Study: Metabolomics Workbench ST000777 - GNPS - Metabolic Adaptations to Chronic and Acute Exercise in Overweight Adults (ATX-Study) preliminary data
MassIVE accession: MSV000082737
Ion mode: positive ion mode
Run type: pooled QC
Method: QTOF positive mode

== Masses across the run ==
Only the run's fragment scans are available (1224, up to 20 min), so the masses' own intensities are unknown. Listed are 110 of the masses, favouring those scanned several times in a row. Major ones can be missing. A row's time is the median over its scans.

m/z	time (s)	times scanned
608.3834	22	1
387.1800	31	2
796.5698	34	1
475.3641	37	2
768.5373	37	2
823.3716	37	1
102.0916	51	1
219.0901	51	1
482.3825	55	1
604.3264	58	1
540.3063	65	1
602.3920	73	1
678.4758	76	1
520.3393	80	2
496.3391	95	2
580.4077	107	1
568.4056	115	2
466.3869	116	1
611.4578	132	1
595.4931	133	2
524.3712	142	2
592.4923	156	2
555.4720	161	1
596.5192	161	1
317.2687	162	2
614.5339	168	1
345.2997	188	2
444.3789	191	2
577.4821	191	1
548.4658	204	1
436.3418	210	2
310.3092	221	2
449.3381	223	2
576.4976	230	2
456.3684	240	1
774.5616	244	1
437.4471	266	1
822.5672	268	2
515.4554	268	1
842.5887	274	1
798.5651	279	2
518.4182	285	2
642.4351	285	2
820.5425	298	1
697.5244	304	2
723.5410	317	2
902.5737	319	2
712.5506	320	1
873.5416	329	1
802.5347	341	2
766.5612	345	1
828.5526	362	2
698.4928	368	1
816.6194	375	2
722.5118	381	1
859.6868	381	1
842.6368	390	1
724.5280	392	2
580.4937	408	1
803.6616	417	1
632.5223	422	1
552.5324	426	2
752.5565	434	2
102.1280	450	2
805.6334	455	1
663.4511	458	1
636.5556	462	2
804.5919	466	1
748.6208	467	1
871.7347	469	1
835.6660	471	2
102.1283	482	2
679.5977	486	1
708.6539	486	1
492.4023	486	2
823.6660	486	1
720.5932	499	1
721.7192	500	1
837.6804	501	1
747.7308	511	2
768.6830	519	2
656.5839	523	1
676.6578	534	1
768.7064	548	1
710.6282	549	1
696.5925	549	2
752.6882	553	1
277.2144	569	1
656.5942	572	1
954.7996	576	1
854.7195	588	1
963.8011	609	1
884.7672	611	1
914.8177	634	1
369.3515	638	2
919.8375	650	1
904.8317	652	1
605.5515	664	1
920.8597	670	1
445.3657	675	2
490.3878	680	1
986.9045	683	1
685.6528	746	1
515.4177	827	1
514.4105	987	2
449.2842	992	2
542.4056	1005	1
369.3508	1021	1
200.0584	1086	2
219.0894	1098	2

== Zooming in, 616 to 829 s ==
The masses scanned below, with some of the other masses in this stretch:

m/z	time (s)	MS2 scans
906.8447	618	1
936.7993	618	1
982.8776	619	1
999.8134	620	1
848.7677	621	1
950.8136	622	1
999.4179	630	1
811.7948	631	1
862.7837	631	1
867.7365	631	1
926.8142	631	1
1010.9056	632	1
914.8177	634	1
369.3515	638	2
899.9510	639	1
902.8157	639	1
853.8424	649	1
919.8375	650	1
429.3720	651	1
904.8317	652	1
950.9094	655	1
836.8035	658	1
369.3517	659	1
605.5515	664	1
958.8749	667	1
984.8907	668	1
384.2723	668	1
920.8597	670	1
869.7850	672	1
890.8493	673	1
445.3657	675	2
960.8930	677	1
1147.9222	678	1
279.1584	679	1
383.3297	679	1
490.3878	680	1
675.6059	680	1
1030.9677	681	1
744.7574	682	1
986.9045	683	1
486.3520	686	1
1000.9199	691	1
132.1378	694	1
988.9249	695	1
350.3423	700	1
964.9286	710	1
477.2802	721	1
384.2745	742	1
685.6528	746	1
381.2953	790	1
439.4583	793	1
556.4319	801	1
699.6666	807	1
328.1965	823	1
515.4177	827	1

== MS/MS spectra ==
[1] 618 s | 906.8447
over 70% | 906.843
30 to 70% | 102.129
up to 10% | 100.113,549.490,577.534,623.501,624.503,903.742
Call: The ion is C57H112NO6+.

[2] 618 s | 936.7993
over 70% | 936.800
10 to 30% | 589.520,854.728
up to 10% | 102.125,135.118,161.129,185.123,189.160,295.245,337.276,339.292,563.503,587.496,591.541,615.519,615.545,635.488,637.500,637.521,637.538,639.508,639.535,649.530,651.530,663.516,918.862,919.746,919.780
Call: The ion is C60H106NO6+. Likely class: Glycerolipids.

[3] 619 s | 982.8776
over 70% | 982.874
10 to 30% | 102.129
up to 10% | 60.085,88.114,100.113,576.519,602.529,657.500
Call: Ion formula probably C63H116NO6+. This scan alone may not settle the call.

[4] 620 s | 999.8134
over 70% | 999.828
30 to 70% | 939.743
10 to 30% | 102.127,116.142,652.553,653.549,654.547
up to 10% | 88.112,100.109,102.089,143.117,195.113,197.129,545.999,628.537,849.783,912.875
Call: By mass alone: 102.127 C6H16N+, 88.112 C5H14N+. No confident formula. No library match.

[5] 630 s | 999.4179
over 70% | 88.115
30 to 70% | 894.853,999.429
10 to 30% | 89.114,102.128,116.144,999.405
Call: By mass alone: 116.144 C7H18N+, 102.128 C6H16N+. No confident formula. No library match.

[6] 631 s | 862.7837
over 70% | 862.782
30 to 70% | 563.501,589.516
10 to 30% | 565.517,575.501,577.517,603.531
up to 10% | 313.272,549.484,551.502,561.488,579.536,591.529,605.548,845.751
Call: [M+NH4]+ of TG 51:2, C54H100O6 (rule-based lipid annotation). Only the total of carbons and double bonds is known.

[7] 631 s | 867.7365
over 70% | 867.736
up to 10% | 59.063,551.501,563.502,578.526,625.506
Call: Appears at about the same time as scan 6, and together they fit one molecule, C54H100O6, as [M+NH4]+ there and [M+Na]+ here. That would make the ion C54H100NaO6+.

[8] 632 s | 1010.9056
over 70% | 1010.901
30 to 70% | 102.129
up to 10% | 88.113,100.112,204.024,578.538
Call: By mass alone: 100.112 C6H14N+, 88.113 C5H14N+. No confident formula. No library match.

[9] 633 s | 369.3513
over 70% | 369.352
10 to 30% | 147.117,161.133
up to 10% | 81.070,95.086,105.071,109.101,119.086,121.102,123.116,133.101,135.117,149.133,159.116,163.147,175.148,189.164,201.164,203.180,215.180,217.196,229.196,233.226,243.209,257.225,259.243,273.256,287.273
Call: The ion is C27H45+. Likely class: Steroids and steroid derivatives.

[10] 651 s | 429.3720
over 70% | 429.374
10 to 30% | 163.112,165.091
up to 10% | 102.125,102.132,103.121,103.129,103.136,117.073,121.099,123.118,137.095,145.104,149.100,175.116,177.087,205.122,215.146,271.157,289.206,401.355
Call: The ion is C29H49O2+.

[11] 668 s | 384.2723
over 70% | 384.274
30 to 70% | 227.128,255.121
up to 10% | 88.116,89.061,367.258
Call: Ion formula probably C21H38NO5+. This scan alone may not settle the call.

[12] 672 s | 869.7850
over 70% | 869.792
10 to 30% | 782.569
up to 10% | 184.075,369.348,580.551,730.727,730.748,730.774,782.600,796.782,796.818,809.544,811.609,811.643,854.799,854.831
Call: Ion formula probably C55H106NaO5+. Another ion of the same compound would help confirm this.

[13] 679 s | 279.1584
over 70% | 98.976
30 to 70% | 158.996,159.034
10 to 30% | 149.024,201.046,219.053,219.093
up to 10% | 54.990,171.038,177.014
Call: Probably not a sample metabolite as such: calcium adduct ion, CaC10H27N2O4+.

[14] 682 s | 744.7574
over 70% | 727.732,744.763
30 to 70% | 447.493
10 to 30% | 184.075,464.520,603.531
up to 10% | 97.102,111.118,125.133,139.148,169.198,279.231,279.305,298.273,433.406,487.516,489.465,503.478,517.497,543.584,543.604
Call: Mass differences fit NH3 to 727.732. C50H98NO2+; most likely C50H94O2 as [M+NH4]+. No structure assigned.
Chance of each structure for C50H94O2 [M+NH4]+: dotriacontyl (9Z,12Z,15Z)-octadeca-9,12,15-trienoate, CCC=CCC=CCC=CCCCCCCCC(=O)OCCCCCCCCCCCCCCCCCCCCCCCCCCCCCCCC: 0.28; CCC=CCC=CCC=CCCCCCCCC(=O)OCCCCCCCCCCCCCCCCCCCCCCCCCCCCC(C)CC: 0.08; CCC=CCC=CCC=CCCCCCCCC(=O)OCCCCCCCCCCCCCCCCCCCCCCCCCCCCCC(C)C: 0.07; something else: 0.57

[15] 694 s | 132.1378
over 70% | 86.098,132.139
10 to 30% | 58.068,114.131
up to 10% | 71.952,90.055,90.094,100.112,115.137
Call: Ion formula probably C7H18NO+. This spectrum alone may not be enough to confirm it.

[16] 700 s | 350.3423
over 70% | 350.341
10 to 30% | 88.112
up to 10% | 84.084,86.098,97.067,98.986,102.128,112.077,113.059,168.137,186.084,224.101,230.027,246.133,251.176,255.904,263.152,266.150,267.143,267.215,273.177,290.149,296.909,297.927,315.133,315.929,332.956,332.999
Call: Ion formula probably C23H44NO+. This spectrum alone may not be enough to confirm it.

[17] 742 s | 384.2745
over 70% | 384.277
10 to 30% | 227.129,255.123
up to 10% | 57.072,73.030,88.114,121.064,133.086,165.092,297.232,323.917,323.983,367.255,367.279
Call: Candidate ion formulas, none certain: C21H38NO5+ 0.53. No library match.

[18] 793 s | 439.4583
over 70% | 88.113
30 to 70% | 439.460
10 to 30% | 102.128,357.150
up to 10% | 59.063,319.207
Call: By mass alone: 102.128 C6H16N+, 88.113 C5H14N+. No confident formula. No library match.

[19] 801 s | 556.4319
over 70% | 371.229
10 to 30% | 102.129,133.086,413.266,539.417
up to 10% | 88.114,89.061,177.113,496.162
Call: By mass alone: 133.086 C6H13O3+, 102.129 C6H16N+, 89.061 C4H9O2+. No confident formula. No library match.

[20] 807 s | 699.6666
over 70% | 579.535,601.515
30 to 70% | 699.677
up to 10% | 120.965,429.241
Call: Reads as inorganic or metal-containing ion.

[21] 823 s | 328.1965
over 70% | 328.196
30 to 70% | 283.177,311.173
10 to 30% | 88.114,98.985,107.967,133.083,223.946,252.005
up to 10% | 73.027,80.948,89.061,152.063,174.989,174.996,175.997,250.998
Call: Mass differences fit CH3NO to 283.177. By mass alone: 89.061 C4H9O2+. Possible markers: 89.061 (polyethylene glycol unit). No confident formula. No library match.

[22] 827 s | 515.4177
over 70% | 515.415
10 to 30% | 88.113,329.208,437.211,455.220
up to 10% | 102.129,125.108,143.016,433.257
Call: By mass alone: 102.129 C6H16N+, 88.113 C5H14N+. No confident formula. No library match.

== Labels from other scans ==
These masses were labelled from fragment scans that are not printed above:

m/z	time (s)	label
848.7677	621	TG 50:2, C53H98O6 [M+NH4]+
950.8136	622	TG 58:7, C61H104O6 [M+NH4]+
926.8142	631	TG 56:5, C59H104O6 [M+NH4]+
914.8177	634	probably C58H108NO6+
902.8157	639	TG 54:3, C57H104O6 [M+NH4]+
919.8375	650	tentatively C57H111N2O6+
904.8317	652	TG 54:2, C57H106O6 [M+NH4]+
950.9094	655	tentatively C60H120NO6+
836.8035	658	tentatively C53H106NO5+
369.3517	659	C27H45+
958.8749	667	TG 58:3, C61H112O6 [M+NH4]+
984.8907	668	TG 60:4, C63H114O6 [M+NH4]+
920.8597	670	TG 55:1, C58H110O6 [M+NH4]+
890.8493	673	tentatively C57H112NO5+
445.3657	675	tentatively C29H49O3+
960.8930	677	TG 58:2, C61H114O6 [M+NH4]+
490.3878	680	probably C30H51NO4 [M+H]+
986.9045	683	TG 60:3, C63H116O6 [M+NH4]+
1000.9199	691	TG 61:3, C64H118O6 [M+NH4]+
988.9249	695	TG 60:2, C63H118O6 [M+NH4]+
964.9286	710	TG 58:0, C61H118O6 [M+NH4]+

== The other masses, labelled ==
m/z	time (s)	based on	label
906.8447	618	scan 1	C57H112NO6+
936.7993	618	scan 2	C60H106NO6+
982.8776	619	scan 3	tentatively C63H116NO6+
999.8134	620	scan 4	unknown
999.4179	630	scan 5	unknown
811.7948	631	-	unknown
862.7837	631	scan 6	TG 51:2, C54H100O6 [M+NH4]+
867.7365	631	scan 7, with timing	probably [M+Na]+ of the molecule that gives 862.7837 (TG 51:2)
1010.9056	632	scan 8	unknown
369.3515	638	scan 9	C27H45+
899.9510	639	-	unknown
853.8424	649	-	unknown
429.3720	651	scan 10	C29H49O2+
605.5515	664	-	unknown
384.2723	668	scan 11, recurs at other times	tentatively C21H38NO5+ (perhaps background, or a peak's tail)
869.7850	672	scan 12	tentatively C55H106NaO5+
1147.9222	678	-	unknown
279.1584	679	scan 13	probably a calcium adduct ion
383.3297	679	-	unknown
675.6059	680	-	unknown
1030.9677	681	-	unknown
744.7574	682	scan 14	probably C50H94O2 [M+NH4]+
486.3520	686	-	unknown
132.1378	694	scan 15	tentatively C7H18NO+
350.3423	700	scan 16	tentatively C23H44NO+
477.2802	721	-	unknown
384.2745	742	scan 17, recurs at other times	unknown (perhaps background, or a peak's tail)
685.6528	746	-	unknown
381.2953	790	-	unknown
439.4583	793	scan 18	unknown
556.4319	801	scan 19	unknown
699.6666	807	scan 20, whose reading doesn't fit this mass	unknown
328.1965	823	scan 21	unknown
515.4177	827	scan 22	unknown

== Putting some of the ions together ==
- At 631 s, 2 masses probably come from one molecule, TG 51:2 (C54H100O6): 862.7837 [M+NH4]+ and 867.7365 [M+Na]+.